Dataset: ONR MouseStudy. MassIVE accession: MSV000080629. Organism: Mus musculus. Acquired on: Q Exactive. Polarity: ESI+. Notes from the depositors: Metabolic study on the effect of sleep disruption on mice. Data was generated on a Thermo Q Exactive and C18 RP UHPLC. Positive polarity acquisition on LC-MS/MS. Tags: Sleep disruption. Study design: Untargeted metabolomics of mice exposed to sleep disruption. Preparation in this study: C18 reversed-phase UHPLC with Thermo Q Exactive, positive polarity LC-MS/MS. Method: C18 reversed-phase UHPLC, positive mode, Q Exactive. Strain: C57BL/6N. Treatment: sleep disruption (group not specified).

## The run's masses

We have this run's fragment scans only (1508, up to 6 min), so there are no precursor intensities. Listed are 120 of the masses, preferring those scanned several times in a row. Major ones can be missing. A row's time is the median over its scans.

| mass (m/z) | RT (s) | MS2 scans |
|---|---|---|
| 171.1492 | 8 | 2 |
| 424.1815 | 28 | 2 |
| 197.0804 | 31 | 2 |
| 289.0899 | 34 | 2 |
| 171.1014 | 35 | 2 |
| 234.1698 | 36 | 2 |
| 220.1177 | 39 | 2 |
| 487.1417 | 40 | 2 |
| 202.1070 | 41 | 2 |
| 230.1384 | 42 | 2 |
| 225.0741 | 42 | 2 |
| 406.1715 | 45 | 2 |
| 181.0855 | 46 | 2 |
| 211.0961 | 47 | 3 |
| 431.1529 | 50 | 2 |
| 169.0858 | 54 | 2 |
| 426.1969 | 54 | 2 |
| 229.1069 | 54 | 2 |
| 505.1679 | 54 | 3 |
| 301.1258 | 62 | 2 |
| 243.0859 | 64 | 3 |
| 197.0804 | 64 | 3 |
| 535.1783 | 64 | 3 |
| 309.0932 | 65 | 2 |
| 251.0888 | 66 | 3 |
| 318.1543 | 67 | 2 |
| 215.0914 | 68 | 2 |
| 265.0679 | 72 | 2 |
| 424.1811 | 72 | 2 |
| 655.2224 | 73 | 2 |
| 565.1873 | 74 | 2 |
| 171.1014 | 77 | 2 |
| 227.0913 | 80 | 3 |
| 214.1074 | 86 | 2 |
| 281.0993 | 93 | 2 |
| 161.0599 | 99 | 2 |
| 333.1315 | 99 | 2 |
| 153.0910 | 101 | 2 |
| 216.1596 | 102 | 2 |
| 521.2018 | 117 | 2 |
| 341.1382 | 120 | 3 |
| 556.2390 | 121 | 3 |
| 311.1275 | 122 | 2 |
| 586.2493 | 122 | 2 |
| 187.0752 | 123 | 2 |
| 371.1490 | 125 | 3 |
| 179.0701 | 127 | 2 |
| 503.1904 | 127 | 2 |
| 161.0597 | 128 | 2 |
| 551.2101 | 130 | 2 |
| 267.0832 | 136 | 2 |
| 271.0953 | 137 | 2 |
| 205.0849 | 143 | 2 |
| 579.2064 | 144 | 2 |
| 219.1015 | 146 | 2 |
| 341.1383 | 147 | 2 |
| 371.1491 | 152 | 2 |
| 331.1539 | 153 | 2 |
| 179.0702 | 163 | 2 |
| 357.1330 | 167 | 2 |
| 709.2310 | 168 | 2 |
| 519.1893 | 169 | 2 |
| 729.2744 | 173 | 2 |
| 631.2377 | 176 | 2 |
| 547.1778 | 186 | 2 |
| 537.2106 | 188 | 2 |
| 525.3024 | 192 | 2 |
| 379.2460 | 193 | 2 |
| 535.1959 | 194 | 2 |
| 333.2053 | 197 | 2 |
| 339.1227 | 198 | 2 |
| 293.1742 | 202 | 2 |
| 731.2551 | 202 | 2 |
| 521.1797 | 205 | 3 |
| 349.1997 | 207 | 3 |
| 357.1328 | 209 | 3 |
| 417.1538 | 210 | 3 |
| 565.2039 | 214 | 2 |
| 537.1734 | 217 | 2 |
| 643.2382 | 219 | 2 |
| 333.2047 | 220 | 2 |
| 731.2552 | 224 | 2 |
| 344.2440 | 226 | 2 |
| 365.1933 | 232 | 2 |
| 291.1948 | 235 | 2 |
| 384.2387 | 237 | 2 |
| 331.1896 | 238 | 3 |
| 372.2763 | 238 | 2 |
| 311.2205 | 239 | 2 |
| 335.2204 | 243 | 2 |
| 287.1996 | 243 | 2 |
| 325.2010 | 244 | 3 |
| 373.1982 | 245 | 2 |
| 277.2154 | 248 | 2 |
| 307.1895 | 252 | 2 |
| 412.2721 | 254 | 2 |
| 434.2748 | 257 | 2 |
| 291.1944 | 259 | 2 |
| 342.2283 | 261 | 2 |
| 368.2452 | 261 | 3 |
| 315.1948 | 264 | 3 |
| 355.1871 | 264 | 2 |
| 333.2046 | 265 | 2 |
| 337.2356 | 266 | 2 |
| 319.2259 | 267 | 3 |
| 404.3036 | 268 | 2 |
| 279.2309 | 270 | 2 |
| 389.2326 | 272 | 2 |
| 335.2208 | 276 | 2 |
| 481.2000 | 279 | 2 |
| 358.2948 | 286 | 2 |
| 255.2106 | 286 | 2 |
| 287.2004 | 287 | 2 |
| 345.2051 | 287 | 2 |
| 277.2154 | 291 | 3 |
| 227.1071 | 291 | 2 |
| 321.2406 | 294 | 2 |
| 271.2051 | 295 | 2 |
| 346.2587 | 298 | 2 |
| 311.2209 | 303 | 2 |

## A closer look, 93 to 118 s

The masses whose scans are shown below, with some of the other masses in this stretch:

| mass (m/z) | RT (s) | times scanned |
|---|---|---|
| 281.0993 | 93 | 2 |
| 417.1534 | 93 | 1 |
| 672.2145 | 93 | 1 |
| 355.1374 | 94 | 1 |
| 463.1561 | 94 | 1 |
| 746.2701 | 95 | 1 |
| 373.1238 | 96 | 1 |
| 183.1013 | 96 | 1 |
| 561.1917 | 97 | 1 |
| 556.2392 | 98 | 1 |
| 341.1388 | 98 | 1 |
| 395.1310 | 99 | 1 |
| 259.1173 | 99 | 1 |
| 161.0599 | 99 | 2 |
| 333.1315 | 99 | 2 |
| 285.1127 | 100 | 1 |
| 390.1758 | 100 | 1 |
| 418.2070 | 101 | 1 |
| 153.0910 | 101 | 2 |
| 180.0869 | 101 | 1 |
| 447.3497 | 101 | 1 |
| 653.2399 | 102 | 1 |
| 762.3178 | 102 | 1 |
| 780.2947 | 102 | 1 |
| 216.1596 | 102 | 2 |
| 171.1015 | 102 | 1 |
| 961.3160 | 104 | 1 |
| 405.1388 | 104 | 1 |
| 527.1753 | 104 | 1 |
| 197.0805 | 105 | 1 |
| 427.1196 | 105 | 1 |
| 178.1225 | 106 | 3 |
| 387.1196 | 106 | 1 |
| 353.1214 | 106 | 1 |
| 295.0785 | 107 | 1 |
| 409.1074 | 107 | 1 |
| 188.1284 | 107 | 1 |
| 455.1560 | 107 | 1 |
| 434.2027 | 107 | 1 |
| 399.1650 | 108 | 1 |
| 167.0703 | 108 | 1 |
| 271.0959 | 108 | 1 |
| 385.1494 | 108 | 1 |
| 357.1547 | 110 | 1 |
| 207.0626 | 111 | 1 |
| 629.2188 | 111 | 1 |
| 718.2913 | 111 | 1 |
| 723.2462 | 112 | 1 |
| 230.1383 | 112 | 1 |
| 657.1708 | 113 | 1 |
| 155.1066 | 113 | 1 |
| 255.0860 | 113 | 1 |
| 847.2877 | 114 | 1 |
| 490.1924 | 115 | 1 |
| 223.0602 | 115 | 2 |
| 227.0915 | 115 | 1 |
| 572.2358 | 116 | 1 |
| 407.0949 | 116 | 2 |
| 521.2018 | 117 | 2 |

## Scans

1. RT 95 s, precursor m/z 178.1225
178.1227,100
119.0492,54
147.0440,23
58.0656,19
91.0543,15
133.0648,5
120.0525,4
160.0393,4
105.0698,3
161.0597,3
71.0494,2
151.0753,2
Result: Ion formula C11H16NO+; adduct and structure open.
Chance of each structure for C11H16NO [M]+:
(2-formylphenyl)methyl-trimethylazanium, C[N+](C)(C)Cc1ccccc1C=O, p=0.16
trimethyl(phenacyl)azanium, C[N+](C)(C)CC(=O)c1ccccc1, p=0.09
(3-formylphenyl)methyl-trimethylazanium, C[N+](C)(C)Cc1cccc(C=O)c1, p=0.06
not listed, p=0.69
Peaks:
178.1227 C11H16NO+ precursor
133.0648 C9H9O+ loss of C2H7N
119.0492 C8H7O+ loss of C3H9N
105.0698 C8H9+ loss of C3H7NO
91.0543 C7H7+ loss of C4H9NO
71.0494 C4H7O+ loss of C7H9N
58.0656 C3H8N+ loss of C8H8O

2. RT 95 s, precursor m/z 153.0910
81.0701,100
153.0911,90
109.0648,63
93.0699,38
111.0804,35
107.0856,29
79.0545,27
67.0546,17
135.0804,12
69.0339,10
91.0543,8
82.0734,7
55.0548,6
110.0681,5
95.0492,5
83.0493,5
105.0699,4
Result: Ion formula C9H13O2+; adduct and structure open.
Peaks:
153.0911 C9H13O2+ precursor
135.0804 C9H11O+ loss of H2O
111.0804 C7H11O+ loss of C2H2O
109.0648 C7H9O+ loss of C2H4O
107.0856 C8H11+ loss of CH2O2
105.0699 C8H9+ loss of CH4O2
95.0492 C6H7O+ loss of C3H6O
93.0699 C7H9+ loss of C2H4O2
91.0543 C7H7+ loss of C2H6O2
83.0493 C5H7O+ loss of C4H6O
81.0701 C6H9+ loss of C3H4O2
79.0545 C6H7+ loss of C3H6O2
69.0339 C4H5O+ loss of C5H8O
67.0546 C5H7+ loss of C4H6O2
55.0548 C4H7+ loss of C5H6O2

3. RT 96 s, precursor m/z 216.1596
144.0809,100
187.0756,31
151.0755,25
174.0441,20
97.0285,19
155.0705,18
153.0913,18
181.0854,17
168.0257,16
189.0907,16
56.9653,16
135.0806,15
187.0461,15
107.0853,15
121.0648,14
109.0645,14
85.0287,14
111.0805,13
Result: Likely formula C11H18O3 ([M+NH4]+, ion C11H22NO3+). Some main peaks are unassigned, so the spectrum may be mixed.

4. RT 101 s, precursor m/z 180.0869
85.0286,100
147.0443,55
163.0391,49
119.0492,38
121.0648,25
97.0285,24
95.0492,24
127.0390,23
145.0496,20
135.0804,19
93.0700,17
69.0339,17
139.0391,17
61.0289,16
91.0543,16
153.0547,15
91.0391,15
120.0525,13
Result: Best ion formula, uncertain: C6H14NO5+. Some main peaks are unassigned, so the spectrum may be mixed.

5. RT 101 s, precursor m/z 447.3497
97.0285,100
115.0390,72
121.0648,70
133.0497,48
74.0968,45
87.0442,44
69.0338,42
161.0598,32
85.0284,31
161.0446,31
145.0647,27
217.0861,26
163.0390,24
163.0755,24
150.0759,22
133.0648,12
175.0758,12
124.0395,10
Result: Small ions: 124.0395 C6H6NO2+, 115.0390 C5H7O3+, 87.0442 C4H7O2+, 85.0284 C4H5O2+, 74.0968 C4H12N+, 69.0338 C4H5O+.

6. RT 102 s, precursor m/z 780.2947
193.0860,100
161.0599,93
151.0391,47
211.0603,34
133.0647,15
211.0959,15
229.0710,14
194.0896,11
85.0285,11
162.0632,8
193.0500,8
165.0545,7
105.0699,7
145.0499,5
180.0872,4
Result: Small ions: 105.0699 C8H9+, 85.0285 C4H5O2+.

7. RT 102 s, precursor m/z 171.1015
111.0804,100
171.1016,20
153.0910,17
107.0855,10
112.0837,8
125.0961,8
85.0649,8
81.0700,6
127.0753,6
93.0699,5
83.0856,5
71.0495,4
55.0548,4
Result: Likely formula C9H14O3 ([M+H]+, ion C9H15O3+).
Peaks:
171.1016 C9H15O3+ precursor
153.0910 C9H13O2+ loss of H2O
127.0753 C7H11O2+ loss of C2H4O
125.0961 C8H13O+ loss of CH2O2
111.0804 C7H11O+ loss of C2H4O2
107.0855 C8H11+ loss of CH2O2 + H2O
93.0699 C7H9+ loss of C2H6O3
85.0649 C5H9O+ loss of C4H6O2
83.0856 C6H11+ loss of C3H4O3
81.0700 C6H9+ loss of C3H6O3
71.0495 C4H7O+ loss of C5H8O2
55.0548 C4H7+ loss of C5H8O3

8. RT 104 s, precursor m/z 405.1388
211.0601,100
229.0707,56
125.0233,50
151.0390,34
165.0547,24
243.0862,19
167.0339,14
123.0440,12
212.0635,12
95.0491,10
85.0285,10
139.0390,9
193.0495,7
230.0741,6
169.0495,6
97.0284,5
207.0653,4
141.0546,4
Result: Tentatively Kingiside, COC(=O)C1=COC(OC2OC(CO)C(O)C(O)C2O)C2C(C)OC(=O)CC12 or a related isomer (C17H24O11, [M+H]+).
Peaks:
243.0862 C11H15O6+ loss of C6H10O5
229.0707 C10H13O6+ loss of C7H12O5
211.0601 C10H11O5+ loss of C7H14O6
207.0653 C11H11O4+ loss of C6H14O7
193.0495 C10H9O4+
169.0495 C8H9O4+
167.0339 C8H7O4+
165.0547 C9H9O3+
151.0390 C8H7O3+
141.0546 C7H9O3+
139.0390 C7H7O3+
125.0233 C6H5O3+
123.0440 C7H7O2+
97.0284 C5H5O2+
95.0491 C6H7O+
85.0285 C4H5O2+

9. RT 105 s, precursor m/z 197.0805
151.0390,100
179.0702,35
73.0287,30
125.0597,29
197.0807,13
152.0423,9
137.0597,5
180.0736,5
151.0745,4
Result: Tentatively beta-Hydroxypropiovanillone, COc1cc(C(=O)CCO)ccc1O (C10H12O4, [M+H]+).
Chance of each structure for C10H12O4 [M+H]+:
beta-Hydroxypropiovanillone, COc1cc(C(=O)CCO)ccc1O, p=0.57
3-hydroxy-1-(3-hydroxy-4-methoxyphenyl)propan-1-one, COc1ccc(C(=O)CCO)cc1O, p=0.03
not listed, p=0.40
Peaks:
197.0807 C10H13O4+ precursor
179.0702 C10H11O3+ loss of H2O
151.0745 C9H11O2+ loss of CH2O2
151.0390 C8H7O3+ loss of C2H6O
125.0597 C7H9O2+ loss of C3H4O2
73.0287 C3H5O2+ loss of C7H8O2

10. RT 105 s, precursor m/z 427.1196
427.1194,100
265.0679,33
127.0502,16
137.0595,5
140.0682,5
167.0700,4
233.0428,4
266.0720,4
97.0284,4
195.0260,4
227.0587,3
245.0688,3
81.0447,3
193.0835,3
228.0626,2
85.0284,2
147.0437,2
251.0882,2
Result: Appears at about the same time as scan 8, and the two masses fit one molecule, C17H24O11, as [M+H]+ there and [M+Na]+ here. So this ion is probably C17H24NaO11+.
Peaks:
427.1194 C17H24NaO11+ precursor
265.0679 C11H14NaO6+ loss of C6H10O5
251.0882 C11H16NaO5+ loss of C6H8O6
233.0428 C10H10NaO5+ loss of C7H14O6
195.0260 C7H8NaO5+
193.0835 C9H14NaO3+
167.0700 C9H11O3+
147.0437 C9H7O2+
97.0284 C5H5O2+
85.0284 C4H5O2+

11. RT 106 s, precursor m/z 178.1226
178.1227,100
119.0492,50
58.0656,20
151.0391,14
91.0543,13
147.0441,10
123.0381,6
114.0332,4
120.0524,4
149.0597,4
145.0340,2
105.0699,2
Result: Ion formula C11H16NO+; adduct and structure open.
Chance of each structure for C11H16NO [M]+:
(2-formylphenyl)methyl-trimethylazanium, C[N+](C)(C)Cc1ccccc1C=O, p=0.16
trimethyl(phenacyl)azanium, C[N+](C)(C)CC(=O)c1ccccc1, p=0.09
(3-formylphenyl)methyl-trimethylazanium, C[N+](C)(C)Cc1cccc(C=O)c1, p=0.06
not listed, p=0.69
Peaks:
178.1227 C11H16NO+ precursor
119.0492 C8H7O+ loss of C3H9N
105.0699 C8H9+ loss of C3H7NO
91.0543 C7H7+ loss of C4H9NO
58.0656 C3H8N+ loss of C8H8O

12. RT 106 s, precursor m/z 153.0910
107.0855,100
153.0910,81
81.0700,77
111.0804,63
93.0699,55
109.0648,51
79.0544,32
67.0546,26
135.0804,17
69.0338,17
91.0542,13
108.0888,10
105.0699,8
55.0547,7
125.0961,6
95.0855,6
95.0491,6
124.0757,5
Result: Appears at about the same time as scan 7, and together they fit one molecule, C9H14O3, as [M+H]+ there and [M+H-H2O]+ here. So this ion is probably C9H13O2+.
Peaks:
153.0910 C9H13O2+ precursor
135.0804 C9H11O+ loss of H2O
125.0961 C8H13O+ loss of CO
111.0804 C7H11O+ loss of C2H2O
109.0648 C7H9O+ loss of C2H4O
107.0855 C8H11+ loss of CH2O2
105.0699 C8H9+ loss of CH4O2
95.0855 C7H11+ loss of C2H2O2
95.0491 C6H7O+ loss of C3H6O
93.0699 C7H9+ loss of C2H4O2
91.0542 C7H7+ loss of C2H6O2
81.0700 C6H9+ loss of C3H4O2
79.0544 C6H7+ loss of C3H6O2
69.0338 C4H5O+ loss of C5H8O
67.0546 C5H7+ loss of C4H6O2
55.0547 C4H7+ loss of C5H6O2

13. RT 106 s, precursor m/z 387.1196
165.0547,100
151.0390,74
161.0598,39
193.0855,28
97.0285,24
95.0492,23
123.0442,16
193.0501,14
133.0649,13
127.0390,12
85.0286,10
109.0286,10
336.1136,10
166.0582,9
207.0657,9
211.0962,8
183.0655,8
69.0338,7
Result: Candidate ion formulas, none certain: C22H20NaO5+ 0.11; C19H19N2O7+ 0.09. Small ions: 123.0442 C7H7O2+, 109.0286 C6H5O2+, 85.0286 C4H5O2+, 69.0338 C4H5O+.

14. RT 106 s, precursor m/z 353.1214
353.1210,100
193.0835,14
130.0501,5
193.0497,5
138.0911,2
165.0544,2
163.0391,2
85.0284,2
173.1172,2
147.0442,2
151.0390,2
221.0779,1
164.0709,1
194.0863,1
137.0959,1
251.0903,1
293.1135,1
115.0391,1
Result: Small ions: 130.0501 C5H8NO3+, 85.0284 C4H5O2+.

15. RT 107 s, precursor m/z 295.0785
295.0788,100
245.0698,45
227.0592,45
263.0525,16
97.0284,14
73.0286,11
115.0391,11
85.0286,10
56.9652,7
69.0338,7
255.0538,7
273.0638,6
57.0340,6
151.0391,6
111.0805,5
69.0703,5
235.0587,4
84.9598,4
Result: Likely formula C12H16O7 ([M+Na]+, ion C12H16NaO7+).

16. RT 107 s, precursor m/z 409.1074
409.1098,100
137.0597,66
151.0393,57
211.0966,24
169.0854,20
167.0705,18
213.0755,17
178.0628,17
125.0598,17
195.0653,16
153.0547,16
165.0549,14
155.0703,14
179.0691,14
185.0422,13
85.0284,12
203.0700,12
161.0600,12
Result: Candidate ion formulas, none certain: C26H17O5+ 0.53. Assuming C26H17O5+: fragment formulas: 161.0600 C10H9O2+, 151.0393 C8H7O3+, 85.0284 C4H5O2+.

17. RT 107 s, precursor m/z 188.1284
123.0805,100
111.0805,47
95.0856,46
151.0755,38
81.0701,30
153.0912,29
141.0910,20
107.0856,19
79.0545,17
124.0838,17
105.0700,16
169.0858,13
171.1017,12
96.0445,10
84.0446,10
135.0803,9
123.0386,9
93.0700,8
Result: Elutes with scan 7, and the two masses fit one molecule, C9H14O3, as [M+H]+ there and [M+NH4]+ here. That would make the ion C9H18NO3+.
Peaks:
171.1017 C9H15O3+ loss of NH3
153.0912 C9H13O2+ loss of H2O + NH3
141.0910 C8H13O2+ loss of CH5NO
135.0803 C9H11O+ loss of 2 H2O + NH3
123.0805 C8H11O+
111.0805 C7H11O+ loss of C2H7NO2
107.0856 C8H11+
105.0700 C8H9+
95.0856 C7H11+ loss of C2H7NO3
93.0700 C7H9+
81.0701 C6H9+ loss of C3H9NO3
79.0545 C6H7+

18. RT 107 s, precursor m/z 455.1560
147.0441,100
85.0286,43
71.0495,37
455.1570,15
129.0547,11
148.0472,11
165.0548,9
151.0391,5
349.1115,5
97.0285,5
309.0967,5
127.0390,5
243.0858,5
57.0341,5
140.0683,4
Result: Ion formula C21H27O11+; adduct and structure open.
Peaks:
455.1570 C21H27O11+ precursor
349.1115 C14H21O10+ loss of C7H6O
309.0967 C15H17O7+ loss of C6H10O4
243.0858 C11H15O6+
165.0548 C9H9O3+
151.0391 C8H7O3+
147.0441 C9H7O2+
129.0547 C6H9O3+
127.0390 C6H7O3+
97.0285 C5H5O2+
85.0286 C4H5O2+
71.0495 C4H7O+
57.0341 C3H5O+

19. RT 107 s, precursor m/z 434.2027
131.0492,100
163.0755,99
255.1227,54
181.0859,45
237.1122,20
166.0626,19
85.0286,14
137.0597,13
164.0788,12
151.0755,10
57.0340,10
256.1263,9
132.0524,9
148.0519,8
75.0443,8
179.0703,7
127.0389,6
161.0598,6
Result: Tentatively COc1cc(C=CCO)ccc1OC(CO)COC1OC(CO)C(O)C(O)C1O or a related isomer (C19H28O10, [M+NH4]+).
Chance of each structure for C19H28O10 [M+NH4]+:
COc1cc(C=CCO)ccc1OC(CO)COC1OC(CO)C(O)C(O)C1O, p=0.28
COc1cc(C=CCOC(CO)COC2OC(CO)C(O)C(O)C2O)ccc1O, p=0.13
not listed, p=0.59
Peaks:
255.1227 C13H19O5+ loss of C6H13NO5
237.1122 C13H17O4+ loss of C6H15NO6
181.0859 C10H13O3+
179.0703 C10H11O3+
166.0626 C9H10O3+•
163.0755 C10H11O2+
161.0598 C10H9O2+
151.0755 C9H11O2+
131.0492 C9H7O+
127.0389 C6H7O3+
85.0286 C4H5O2+
75.0443 C3H7O2+
57.0340 C3H5O+

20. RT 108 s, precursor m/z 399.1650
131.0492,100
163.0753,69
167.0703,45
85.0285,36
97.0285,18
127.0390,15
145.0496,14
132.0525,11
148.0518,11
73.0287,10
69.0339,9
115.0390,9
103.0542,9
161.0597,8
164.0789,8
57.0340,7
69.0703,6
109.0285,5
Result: Appears at about the same time as scan 19, and together they fit one molecule, C19H28O10, as [M+NH4]+ there and [M+H-H2O]+ here. The ion is then C19H27O9+.
Peaks:
167.0703 C9H11O3+
163.0753 C10H11O2+
161.0597 C10H9O2+
148.0518 C9H8O2+•
145.0496 C6H9O4+
131.0492 C9H7O+
127.0390 C6H7O3+
115.0390 C5H7O3+
109.0285 C6H5O2+
103.0542 C8H7+
97.0285 C5H5O2+
85.0285 C4H5O2+
73.0287 C3H5O2+
69.0703 C5H9+
69.0339 C4H5O+
57.0340 C3H5O+

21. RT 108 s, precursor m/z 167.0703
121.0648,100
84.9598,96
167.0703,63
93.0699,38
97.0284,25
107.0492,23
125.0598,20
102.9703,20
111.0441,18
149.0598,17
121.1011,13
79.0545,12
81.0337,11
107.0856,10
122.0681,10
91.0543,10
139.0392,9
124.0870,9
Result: Ion formula C9H11O3+; adduct and structure open.
Peaks:
167.0703 C9H11O3+ precursor
149.0598 C9H9O2+ loss of H2O
139.0392 C7H7O3+ loss of C2H4
125.0598 C7H9O2+ loss of C2H2O
111.0441 C6H7O2+ loss of C3H4O
107.0492 C7H7O+ loss of C2H4O2
97.0284 C5H5O2+ loss of C4H6O
93.0699 C7H9+ loss of C2H2O3
91.0543 C7H7+ loss of C2H4O3
81.0337 C5H5O+ loss of C4H6O2
79.0545 C6H7+ loss of C3H4O3

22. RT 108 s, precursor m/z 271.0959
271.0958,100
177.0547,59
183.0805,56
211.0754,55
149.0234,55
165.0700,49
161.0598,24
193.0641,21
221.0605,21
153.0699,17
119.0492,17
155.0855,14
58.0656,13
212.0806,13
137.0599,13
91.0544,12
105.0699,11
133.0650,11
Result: Ion formula C16H15O4+; adduct and structure open.
Peaks:
271.0958 C16H15O4+ precursor
221.0605 C15H9O2+
211.0754 C14H11O2+ loss of C2H4O2
193.0641 C14H9O+ loss of C2H6O3
183.0805 C13H11O+ loss of C3H4O3
177.0547 C10H9O3+ loss of C6H6O
165.0700 C13H9+ loss of C3H6O4
161.0598 C10H9O2+ loss of C6H6O2
155.0855 C12H11+ loss of C4H4O4
153.0699 C12H9+ loss of C4H6O4
149.0234 C8H5O3+ loss of C8H10O
133.0650 C9H9O+ loss of C7H6O3
119.0492 C8H7O+ loss of C8H8O3
105.0699 C8H9+ loss of C8H6O4
91.0544 C7H7+ loss of C9H8O4

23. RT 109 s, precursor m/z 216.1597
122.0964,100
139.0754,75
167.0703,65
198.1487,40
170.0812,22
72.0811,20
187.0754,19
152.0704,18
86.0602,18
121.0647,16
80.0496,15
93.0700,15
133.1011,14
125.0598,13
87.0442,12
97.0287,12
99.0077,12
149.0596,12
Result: Best ion formula, uncertain: C11H22NO3+.
Peaks:
198.1487 C11H20NO2+ loss of H2O
139.0754 C8H11O2+
133.1011 C10H13+
122.0964 C8H12N+
99.0077 C4H3O3+
97.0287 C5H5O2+
93.0700 C7H9+
87.0442 C4H7O2+ loss of C7H15NO
86.0602 C4H8NO+ loss of C7H14O2
80.0496 C5H6N+
72.0811 C4H10N+ loss of C7H12O3

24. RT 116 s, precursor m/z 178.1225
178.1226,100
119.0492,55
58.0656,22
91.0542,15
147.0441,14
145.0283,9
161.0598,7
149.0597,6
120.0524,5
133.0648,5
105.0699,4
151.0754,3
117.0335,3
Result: Ion formula C11H16NO+; adduct and structure open.
Chance of each structure for C11H16NO [M]+:
(2-formylphenyl)methyl-trimethylazanium, C[N+](C)(C)Cc1ccccc1C=O, p=0.16
trimethyl(phenacyl)azanium, C[N+](C)(C)CC(=O)c1ccccc1, p=0.09
(3-formylphenyl)methyl-trimethylazanium, C[N+](C)(C)Cc1cccc(C=O)c1, p=0.06
not listed, p=0.69
Peaks:
178.1226 C11H16NO+ precursor
133.0648 C9H9O+ loss of C2H7N
119.0492 C8H7O+ loss of C3H9N
105.0699 C8H9+ loss of C3H7NO
91.0542 C7H7+ loss of C4H9NO
58.0656 C3H8N+ loss of C8H8O

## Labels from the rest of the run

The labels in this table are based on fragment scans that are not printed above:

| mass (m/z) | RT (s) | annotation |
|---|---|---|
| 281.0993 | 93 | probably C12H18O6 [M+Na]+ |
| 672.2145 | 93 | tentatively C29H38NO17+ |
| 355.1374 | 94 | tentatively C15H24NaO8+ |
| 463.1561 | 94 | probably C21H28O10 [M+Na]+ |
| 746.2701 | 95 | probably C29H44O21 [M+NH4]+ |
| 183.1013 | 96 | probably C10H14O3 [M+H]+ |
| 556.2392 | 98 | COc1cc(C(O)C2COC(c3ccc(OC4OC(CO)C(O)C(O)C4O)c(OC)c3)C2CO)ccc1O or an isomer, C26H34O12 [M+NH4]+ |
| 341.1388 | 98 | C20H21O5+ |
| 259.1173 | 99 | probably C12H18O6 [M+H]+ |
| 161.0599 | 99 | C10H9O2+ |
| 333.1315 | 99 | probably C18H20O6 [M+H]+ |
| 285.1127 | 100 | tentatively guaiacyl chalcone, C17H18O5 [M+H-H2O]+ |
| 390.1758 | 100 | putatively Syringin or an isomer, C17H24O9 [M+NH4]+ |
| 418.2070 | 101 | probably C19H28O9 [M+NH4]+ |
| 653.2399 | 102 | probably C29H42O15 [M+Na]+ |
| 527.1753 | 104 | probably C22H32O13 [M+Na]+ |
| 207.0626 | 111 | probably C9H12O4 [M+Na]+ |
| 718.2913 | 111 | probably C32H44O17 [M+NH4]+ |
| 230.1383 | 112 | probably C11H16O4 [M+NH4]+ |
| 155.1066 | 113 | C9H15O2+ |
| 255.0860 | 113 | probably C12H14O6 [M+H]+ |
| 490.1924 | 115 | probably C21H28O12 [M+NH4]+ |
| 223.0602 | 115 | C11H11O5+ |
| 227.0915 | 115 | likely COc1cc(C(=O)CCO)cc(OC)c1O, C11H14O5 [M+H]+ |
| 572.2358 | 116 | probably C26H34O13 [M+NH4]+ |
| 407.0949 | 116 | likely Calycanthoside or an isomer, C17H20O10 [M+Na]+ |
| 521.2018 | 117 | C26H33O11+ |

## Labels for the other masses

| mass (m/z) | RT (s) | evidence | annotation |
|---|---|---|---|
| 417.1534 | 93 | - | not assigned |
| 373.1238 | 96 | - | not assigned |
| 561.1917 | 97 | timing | probably [M+Na]+ of the molecule that gives 556.2392 (C26H34O12) |
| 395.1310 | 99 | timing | probably [M+Na]+ of the molecule that gives 390.1758 (putatively Syringin or an isomer) |
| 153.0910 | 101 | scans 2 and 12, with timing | probably [M+H-H2O]+ of the molecule that gives 171.1015 (C9H14O3) |
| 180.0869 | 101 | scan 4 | tentatively C6H14NO5+ (the spectrum may be mixed) |
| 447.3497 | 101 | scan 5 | not assigned |
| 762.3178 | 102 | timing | probably [2M+NH4]+ of the molecule that gives 390.1758 (putatively Syringin or an isomer) |
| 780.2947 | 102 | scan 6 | not assigned |
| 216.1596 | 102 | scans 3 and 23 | probably C11H18O3 [M+NH4]+ (the spectrum may be mixed) |
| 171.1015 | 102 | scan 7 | probably C9H14O3 [M+H]+ |
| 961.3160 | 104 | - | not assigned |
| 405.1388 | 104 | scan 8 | tentatively Kingiside or an isomer, C17H24O11 [M+H]+ |
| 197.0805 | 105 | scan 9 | tentatively beta-Hydroxypropiovanillone, C10H12O4 [M+H]+ |
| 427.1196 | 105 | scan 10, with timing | probably [M+Na]+ of the molecule that gives 405.1388 (tentatively Kingiside or an isomer) |
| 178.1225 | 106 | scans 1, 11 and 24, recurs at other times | C11H16NO+ (perhaps background, or a peak's tail) |
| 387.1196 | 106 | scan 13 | not assigned |
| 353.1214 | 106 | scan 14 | not assigned |
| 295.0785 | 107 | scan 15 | probably C12H16O7 [M+Na]+ |
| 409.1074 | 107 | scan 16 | not assigned |
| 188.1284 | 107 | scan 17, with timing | probably [M+NH4]+ of the molecule that gives 171.1015 (C9H14O3) |
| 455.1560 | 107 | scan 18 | C21H27O11+ |
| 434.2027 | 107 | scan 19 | tentatively COc1cc(C=CCO)ccc1OC(CO)COC1OC(CO)C(O)C(O)C1O or an isomer, C19H28O10 [M+NH4]+ |
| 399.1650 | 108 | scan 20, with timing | probably [M+H-H2O]+ of the molecule that gives 434.2027 (tentatively COc1cc(C=CCO)ccc1OC(CO)COC1OC(CO)C(O)C(O)C1O or an isomer) |
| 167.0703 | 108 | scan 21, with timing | probably [M+H-H2O]+ of the molecule that gives 207.0626 (C9H12O4) |
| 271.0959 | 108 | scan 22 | C16H15O4+ |
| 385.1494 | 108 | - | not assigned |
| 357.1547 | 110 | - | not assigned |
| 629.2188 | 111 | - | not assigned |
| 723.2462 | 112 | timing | probably [M+Na]+ of the molecule that gives 718.2913 (C32H44O17) |
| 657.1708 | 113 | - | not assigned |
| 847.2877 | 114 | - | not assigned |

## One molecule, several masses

- At 98 s, 2 masses probably come from one molecule, COc1cc(C(O)C2COC(c3ccc(OC4OC(CO)C(O)C(O)C4O)c(OC)c3)C2CO)ccc1O or an isomer (C26H34O12): 556.2392 [M+NH4]+ and 561.1917 [M+Na]+.
- At 100 s, 3 masses probably come from one molecule, putatively Syringin or an isomer (C17H24O9): 390.1758 [M+NH4]+, 395.1310 [M+Na]+ and 762.3178 [2M+NH4]+.
- At 102 s, 3 masses probably come from one molecule, C9H14O3: 171.1015 [M+H]+, 188.1284 [M+NH4]+ and 153.0910 [M+H-H2O]+.
- At 104 s, 2 masses probably come from one molecule, tentatively Kingiside or an isomer (C17H24O11): 405.1388 [M+H]+ and 427.1196 [M+Na]+.
- At 107 s, 2 masses probably come from one molecule, tentatively COc1cc(C=CCO)ccc1OC(CO)COC1OC(CO)C(O)C(O)C1O or an isomer (C19H28O10): 434.2027 [M+NH4]+ and 399.1650 [M+H-H2O]+.
- At 111 s, 2 masses probably come from one molecule, C9H12O4: 207.0626 [M+Na]+ and 167.0703 [M+H-H2O]+.
- At 111 s, 2 masses probably come from one molecule, C32H44O17: 718.2913 [M+NH4]+ and 723.2462 [M+Na]+.